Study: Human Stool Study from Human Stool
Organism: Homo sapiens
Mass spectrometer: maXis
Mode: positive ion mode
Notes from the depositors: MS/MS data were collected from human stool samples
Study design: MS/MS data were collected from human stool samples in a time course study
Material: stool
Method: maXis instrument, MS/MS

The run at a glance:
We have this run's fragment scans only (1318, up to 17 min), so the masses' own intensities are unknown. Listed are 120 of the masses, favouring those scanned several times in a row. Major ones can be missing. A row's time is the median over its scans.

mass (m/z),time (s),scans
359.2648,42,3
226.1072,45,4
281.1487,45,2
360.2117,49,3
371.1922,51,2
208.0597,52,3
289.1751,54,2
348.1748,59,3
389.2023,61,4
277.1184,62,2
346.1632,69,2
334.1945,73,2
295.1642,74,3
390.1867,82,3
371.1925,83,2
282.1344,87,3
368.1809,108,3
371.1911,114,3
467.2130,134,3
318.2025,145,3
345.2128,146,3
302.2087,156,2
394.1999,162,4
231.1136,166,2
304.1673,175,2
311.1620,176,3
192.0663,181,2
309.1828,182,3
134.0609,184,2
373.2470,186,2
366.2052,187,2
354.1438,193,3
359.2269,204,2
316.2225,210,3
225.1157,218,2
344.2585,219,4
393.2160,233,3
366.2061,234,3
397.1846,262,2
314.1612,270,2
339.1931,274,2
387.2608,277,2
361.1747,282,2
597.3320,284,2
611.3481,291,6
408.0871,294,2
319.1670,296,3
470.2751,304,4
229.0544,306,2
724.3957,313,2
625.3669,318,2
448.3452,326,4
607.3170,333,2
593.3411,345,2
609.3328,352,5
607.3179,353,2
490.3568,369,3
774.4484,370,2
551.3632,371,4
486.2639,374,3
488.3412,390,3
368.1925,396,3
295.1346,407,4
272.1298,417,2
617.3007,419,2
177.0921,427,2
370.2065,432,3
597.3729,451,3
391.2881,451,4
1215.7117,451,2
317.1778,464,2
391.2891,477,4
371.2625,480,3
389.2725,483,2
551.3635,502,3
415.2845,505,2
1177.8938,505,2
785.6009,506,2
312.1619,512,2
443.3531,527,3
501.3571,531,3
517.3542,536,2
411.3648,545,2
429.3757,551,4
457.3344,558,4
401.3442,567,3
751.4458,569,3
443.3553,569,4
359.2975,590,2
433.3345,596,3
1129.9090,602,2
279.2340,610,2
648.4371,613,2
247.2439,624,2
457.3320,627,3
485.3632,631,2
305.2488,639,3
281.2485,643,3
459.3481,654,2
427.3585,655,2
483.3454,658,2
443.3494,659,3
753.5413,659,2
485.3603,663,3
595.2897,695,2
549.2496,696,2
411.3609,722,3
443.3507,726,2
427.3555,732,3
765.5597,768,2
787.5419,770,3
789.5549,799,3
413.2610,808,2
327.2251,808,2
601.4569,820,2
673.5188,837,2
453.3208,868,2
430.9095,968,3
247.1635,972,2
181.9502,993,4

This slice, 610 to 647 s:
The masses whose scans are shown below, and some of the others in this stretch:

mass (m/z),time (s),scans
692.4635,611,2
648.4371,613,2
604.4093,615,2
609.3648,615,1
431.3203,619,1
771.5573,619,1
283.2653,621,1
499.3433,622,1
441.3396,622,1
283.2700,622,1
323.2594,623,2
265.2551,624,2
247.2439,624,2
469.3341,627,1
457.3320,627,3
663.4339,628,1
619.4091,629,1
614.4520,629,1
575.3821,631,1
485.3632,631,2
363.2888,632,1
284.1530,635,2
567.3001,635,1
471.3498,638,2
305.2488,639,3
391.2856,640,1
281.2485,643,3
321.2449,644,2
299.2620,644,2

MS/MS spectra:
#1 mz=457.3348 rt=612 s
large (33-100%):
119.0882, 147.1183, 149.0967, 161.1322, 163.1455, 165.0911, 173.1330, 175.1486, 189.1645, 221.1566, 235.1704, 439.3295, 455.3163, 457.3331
Tentative composition C29H45O4+.

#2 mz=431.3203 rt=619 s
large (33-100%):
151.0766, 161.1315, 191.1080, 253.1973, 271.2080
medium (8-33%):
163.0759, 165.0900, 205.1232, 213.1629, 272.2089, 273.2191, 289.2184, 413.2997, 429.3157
Likely formula C27H42O4 ([M+H]+, ion C27H43O4+).
Possible structures for C27H42O4 [M+H]+ (probability):
  1beta-Hydroxycrabbogenin, C=C1CCC2(OC1)OC1CC3C4CCC5CC(O)CC(O)C5(C)C4CCC3(C)C1C2C (12%)
  CC1C2C(CC3C4CCC5CC(O)CCC5(C)C4C=CC32C)OC12CCC(C)(O)CO2 (5%)
  Nuatigenin, CC1C2C(CC3C4CC=C5CC(O)CCC5(C)C4CCC32C)OC12CCC(C)(CO)O2 (4%)
  other (79%)
Fragment ions:
  151.0766 = C9H11O2+
  163.0759 = C10H11O2+
  191.1080 = C12H15O2+
  205.1232 = C13H17O2+
  253.1973 = C19H25+ loss of C8H18O4
  271.2080 = C19H27O+ loss of C8H16O3
  289.2184 = C19H29O2+ loss of C8H14O2

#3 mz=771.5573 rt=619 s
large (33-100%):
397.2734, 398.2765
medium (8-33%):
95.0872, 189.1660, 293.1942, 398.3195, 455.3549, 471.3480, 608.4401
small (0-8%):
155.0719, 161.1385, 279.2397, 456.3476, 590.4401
Tentative composition C48H76NaO6+. This ion alone may not settle the call.
Fragment ions:
  155.0719 = C8H11O3+
  455.3549 = C30H47O3+

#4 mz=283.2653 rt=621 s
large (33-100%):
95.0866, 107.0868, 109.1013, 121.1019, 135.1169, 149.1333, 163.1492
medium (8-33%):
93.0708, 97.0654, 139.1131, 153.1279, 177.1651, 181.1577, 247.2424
Likely formula C18H34O2 ([M+H]+, ion C18H35O2+). Likely class: Fatty Acyls.
Fragment ions:
  93.0708 = C7H9+
  95.0866 = C7H11+ loss of C11H24O2
  97.0654 = C6H9O+ loss of C12H26O
  107.0868 = C8H11+
  109.1013 = C8H13+ loss of C10H22O2
  121.1019 = C9H13+
  135.1169 = C10H15+
  139.1131 = C9H15O+ loss of C9H20O
  149.1333 = C11H17+
  153.1279 = C10H17O+ loss of C8H18O
  247.2424 = C18H31+ loss of 2 H2O

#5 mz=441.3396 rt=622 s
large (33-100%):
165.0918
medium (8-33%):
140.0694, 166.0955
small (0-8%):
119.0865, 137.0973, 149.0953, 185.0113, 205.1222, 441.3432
Tentative composition C29H45O3+.
Possible structures for C29H44O3 [M+H]+ (probability):
  13'-hydroxy-alpha-tocotrienol, CC(=CCCC(C)=CCCC(C)=CCCC1(C)CCc2c(C)c(O)c(C)c(C)c2O1)CO (42%)
  other (58%)
Fragment ions:
  137.0973 = C9H13O+
  165.0918 = C10H13O2+
  441.3432 = C29H45O3+ (precursor)

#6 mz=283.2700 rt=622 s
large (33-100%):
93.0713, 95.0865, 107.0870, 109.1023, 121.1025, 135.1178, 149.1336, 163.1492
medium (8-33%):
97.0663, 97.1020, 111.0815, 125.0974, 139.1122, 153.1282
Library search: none. No formula scored well.

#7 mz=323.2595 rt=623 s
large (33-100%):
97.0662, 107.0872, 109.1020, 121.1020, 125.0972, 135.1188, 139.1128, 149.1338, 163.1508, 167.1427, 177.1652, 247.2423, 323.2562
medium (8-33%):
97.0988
Tentative composition C18H36NaO3+.
Possible structures for C18H36O3 [M+Na]+ (probability):
  18-hydroxyoctadecanoic acid, O=C(O)CCCCCCCCCCCCCCCCCO (24%)
  10(S)-Hydroxyoctadecanoic acid, CCCCCCCCC(O)CCCCCCCCC(=O)O (11%)
  9-hydroxy-octadecanoate, CCCCCCCCCC(O)CCCCCCCC(=O)O (4%)
  11-Hydroxystearic acid, CCCCCCCC(O)CCCCCCCCCC(=O)O (4%)
  other (57%)
Fragment ions:
  97.0662 = C6H9O+
  109.1020 = C8H13+
  121.1020 = C9H13+
  125.0972 = C8H13O+
  139.1128 = C9H15O+
  149.1338 = C11H17+
  167.1427 = C11H19O+
  177.1652 = C13H21+
  323.2562 = C18H36NaO3+ (precursor)

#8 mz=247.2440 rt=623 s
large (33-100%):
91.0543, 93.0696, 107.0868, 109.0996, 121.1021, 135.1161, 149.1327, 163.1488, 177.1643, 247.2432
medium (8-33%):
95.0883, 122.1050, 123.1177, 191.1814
Comes out with scan 4, and together they fit one molecule, C18H34O2, as [M+H]+ there and [M+H-2H2O]+ here. The ion is then C18H31+.
Fragment ions:
  91.0543 = C7H7+ loss of C11H24
  93.0696 = C7H9+ loss of C11H22
  107.0868 = C8H11+ loss of C10H20
  121.1021 = C9H13+ loss of C9H18
  123.1177 = C9H15+ loss of C9H16
  149.1327 = C11H17+ loss of C7H14
  163.1488 = C12H19+ loss of C6H12
  177.1643 = C13H21+ loss of C5H10
  191.1814 = C14H23+ loss of C4H8
  247.2432 = C18H31+ (precursor)

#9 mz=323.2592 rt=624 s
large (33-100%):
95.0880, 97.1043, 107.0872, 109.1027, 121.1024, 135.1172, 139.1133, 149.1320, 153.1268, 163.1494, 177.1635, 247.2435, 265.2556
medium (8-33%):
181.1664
Tentative composition C20H35O3+. A better scan would help confirm this.

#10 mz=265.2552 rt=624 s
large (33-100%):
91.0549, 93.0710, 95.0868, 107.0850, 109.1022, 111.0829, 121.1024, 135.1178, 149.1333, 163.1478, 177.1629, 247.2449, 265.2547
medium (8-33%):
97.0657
Comes out with scan 4, and the two masses fit one molecule, C18H34O2, as [M+H]+ there and [M+H-H2O]+ here. So this ion is probably C18H33O+.
Fragment ions:
  91.0549 = C7H7+
  93.0710 = C7H9+ loss of C11H24O
  95.0868 = C7H11+ loss of C11H22O
  97.0657 = C6H9O+ loss of C12H24
  107.0850 = C8H11+ loss of C10H22O
  109.1022 = C8H13+ loss of C10H20O
  121.1024 = C9H13+ loss of C9H20O
  135.1178 = C10H15+ loss of C8H18O
  149.1333 = C11H17+ loss of C7H16O
  163.1478 = C12H19+ loss of C6H14O
  265.2547 = C18H33O+ (precursor)

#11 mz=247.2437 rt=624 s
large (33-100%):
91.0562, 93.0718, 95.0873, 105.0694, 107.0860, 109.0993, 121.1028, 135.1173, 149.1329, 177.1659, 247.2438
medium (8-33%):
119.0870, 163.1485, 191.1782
Comes out with scan 4, and together they fit one molecule, C18H34O2, as [M+H]+ there and [M+H-2H2O]+ here. That would make the ion C18H31+.

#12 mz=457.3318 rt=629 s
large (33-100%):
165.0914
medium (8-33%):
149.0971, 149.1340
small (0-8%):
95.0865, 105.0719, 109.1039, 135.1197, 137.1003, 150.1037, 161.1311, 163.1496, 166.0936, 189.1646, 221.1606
Tentative composition C29H45O4+. A better scan would help confirm this.
Fragment ions:
  95.0865 = C7H11+
  149.0971 = C10H13O+
  149.1340 = C11H17+
  163.1496 = C12H19+
  165.0914 = C10H13O2+
  189.1646 = C14H21+

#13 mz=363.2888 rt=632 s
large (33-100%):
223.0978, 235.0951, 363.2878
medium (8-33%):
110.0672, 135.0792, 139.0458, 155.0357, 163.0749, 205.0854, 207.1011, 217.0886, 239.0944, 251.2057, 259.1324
Tentative composition C21H40NaO3+. This ion alone may not settle the call. Some main peaks are unassigned, so the spectrum may be mixed.

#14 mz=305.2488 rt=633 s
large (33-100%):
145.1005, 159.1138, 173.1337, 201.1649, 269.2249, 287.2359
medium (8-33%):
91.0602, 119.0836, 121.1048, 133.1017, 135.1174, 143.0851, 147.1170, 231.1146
Ion formula C20H33O2+; adduct and structure open. A better scan would help confirm this.

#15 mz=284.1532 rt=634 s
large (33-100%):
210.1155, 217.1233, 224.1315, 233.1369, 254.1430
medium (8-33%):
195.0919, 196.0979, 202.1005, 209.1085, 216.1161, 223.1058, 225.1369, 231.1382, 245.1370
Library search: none. No formula scored well. Losses from the precursor: CH2O to 254.1430, C2H4O2 to 224.1315.

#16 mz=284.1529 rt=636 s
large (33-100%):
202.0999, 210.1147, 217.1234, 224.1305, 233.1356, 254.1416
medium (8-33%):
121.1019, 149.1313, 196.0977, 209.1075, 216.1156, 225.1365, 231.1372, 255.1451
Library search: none. No formula scored well. Losses from the precursor: CH2O to 254.1416, C2H4O2 to 224.1305. By mass alone: 121.1019 C9H13+.

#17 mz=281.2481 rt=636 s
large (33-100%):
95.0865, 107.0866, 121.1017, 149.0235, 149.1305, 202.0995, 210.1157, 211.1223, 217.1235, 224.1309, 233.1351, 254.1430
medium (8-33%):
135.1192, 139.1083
Tentative composition C18H33O2+. A better scan would help confirm this. Some main peaks are unassigned, so the spectrum may be mixed.

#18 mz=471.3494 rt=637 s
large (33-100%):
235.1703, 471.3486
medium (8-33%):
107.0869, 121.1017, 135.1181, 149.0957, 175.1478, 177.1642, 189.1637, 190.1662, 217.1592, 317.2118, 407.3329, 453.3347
Likely enoxolone, CC1(C(=O)O)CCC2(C)CCC3(C)C(=CC(=O)C4C5(C)CCC(O)C(C)(C)C5CCC43C)C2C1 or a close isomer (C30H46O4, [M+H]+). Likely class: Prenol lipids.
Possible structures for C30H46O4 [M+H]+ (probability):
  enoxolone, CC1(C(=O)O)CCC2(C)CCC3(C)C(=CC(=O)C4C5(C)CCC(O)C(C)(C)C5CCC43C)C2C1 (42%)
  other (58%)
Fragment ions:
  107.0869 = C8H11+
  121.1017 = C9H13+
  135.1181 = C10H15+
  175.1478 = C13H19+
  177.1642 = C13H21+
  189.1637 = C14H21+
  217.1592 = C15H21O+
  235.1703 = C15H23O2+
  317.2118 = C20H29O3+ loss of C10H18O
  407.3329 = C29H43O+ loss of CH2O2 + H2O
  471.3486 = C30H47O4+ (precursor)

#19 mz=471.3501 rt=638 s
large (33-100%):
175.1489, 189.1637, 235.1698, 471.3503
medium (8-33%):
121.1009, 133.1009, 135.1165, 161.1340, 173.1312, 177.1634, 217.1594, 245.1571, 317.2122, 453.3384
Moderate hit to enoxolone, CC1(C(=O)O)CCC2(C)CCC3(C)C(=CC(=O)C4C5(C)CCC(O)C(C)(C)C5CCC43C)C2C1; C30H46O4 as [M+H]+. The formula is firmer than the structure. The isomer CC1(C(=O)O)CCC2(C)CCC3(C)C(=C2C1)CC(=O)C1C2(C)CCC(O)C(C)(C)C2CCC13C fits about as well.
Fragment ions:
  121.1009 = C9H13+
  133.1009 = C10H13+
  135.1165 = C10H15+
  161.1340 = C12H17+
  175.1489 = C13H19+
  189.1637 = C14H21+
  217.1594 = C15H21O+
  235.1698 = C15H23O2+
  317.2122 = C20H29O3+ loss of C10H18O
  471.3503 = C30H47O4+ (precursor)

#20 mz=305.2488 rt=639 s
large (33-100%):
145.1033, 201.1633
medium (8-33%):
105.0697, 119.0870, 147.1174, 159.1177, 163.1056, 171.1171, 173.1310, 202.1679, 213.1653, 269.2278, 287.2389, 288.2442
Ion formula C20H33O2+; adduct and structure open.

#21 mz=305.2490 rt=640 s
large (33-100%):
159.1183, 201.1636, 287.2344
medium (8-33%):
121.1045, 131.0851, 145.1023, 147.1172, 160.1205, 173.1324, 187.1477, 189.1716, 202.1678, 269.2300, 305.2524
Ion formula C20H33O2+; adduct and structure open.

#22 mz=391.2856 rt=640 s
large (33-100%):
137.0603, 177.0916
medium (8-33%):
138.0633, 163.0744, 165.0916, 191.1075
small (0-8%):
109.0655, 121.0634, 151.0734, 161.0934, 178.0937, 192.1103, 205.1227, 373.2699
Likely formula C24H38O4 ([M+H]+, ion C24H39O4+).
Possible structures for C24H38O4 [M+H]+ (probability):
  Cc1cc(O)cc2c1OC(C)(CCCC(C)CCCC(C)CCC(=O)O)CC2 (in silico) (10%)
  other (90%)
Fragment ions:
  109.0655 = C7H9O+
  137.0603 = C8H9O2+
  165.0916 = C10H13O2+
  177.0916 = C11H13O2+
  191.1075 = C12H15O2+

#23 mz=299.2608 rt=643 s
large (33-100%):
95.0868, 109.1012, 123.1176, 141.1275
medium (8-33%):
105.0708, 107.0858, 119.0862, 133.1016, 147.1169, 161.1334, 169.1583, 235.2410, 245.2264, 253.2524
Tentative composition C18H35O3+. Likely class: Fatty Acyls.
Fragment ions:
  95.0868 = C7H11+
  105.0708 = C8H9+
  107.0858 = C8H11+
  109.1012 = C8H13+ loss of C10H22O3
  119.0862 = C9H11+
  123.1176 = C9H15+ loss of C9H20O3
  133.1016 = C10H13+
  141.1275 = C9H17O+ loss of C9H18O2
  147.1169 = C11H15+
  161.1334 = C12H17+
  169.1583 = C11H21O+ loss of C7H14O2
  245.2264 = C18H29+ loss of 3 H2O
  253.2524 = C17H33O+ loss of CH2O2

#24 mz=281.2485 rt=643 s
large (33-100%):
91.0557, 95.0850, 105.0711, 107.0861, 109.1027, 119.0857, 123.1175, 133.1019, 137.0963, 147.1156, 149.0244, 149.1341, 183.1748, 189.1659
Ion formula C18H33O2+; adduct and structure open. Likely class: Fatty Acyls.
Fragment ions:
  95.0850 = C7H11+ loss of C11H22O2
  105.0711 = C8H9+
  107.0861 = C8H11+ loss of C10H22O2
  109.1027 = C8H13+ loss of C10H20O2
  119.0857 = C9H11+
  123.1175 = C9H15+ loss of C9H18O2
  133.1019 = C10H13+
  137.0963 = C9H13O+ loss of C9H20O
  149.1341 = C11H17+ loss of C7H16O2
  183.1748 = C12H23O+ loss of C6H10O

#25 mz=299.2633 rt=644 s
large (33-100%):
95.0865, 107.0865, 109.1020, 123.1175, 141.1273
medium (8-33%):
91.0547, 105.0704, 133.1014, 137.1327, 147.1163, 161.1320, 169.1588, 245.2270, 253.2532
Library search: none. No formula scored well. By mass alone: 95.0865 C7H11+, 91.0547 C7H7+. Possible markers: 91.0547 (benzyl or tropylium).

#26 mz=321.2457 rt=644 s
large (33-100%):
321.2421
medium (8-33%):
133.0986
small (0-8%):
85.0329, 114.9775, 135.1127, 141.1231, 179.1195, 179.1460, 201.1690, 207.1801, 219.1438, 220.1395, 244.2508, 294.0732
Tentative composition C20H33O3+. A better scan would help confirm this.

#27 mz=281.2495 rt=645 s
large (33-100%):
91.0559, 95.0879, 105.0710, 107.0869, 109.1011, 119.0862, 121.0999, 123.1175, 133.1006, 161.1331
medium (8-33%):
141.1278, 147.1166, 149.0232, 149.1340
Ion formula C18H33O2+; adduct and structure open. A better scan would help confirm this.

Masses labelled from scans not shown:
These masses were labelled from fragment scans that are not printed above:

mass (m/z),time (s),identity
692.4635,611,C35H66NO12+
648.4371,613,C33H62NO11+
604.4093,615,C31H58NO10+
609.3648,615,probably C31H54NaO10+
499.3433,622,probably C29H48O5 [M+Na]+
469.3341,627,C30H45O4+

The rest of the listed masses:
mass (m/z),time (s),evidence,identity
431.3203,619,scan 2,probably C27H42O4 [M+H]+
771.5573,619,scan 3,tentatively C48H76NaO6+
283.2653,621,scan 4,probably C18H34O2 [M+H]+
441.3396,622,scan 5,tentatively C29H45O3+
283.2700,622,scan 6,unassigned
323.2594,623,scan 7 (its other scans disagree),tentatively C18H36NaO3+
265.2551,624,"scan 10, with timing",probably [M+H-H2O]+ of the molecule that gives 283.2653 (C18H34O2)
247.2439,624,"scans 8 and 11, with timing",probably [M+H-2H2O]+ of the molecule that gives 283.2653 (C18H34O2)
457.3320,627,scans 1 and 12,tentatively C29H45O4+
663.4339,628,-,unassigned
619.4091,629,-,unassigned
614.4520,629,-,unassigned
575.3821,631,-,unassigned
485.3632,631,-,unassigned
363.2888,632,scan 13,tentatively C21H40NaO3+ (the spectrum may be mixed)
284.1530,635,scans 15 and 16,unassigned
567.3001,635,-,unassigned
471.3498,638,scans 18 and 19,"likely enoxolone or an isomer, C30H46O4 [M+H]+"
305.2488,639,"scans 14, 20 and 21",probably C20H33O2+
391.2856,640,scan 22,probably C24H38O4 [M+H]+
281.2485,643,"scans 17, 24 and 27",tentatively C18H33O2+ (the spectrum may be mixed)
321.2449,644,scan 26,tentatively C20H33O3+
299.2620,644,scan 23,tentatively C18H35O3+

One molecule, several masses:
- At 621 s, 3 masses probably come from one molecule, C18H34O2: 283.2653 [M+H]+, 265.2551 [M+H-H2O]+ and 247.2439 [M+H-2H2O]+.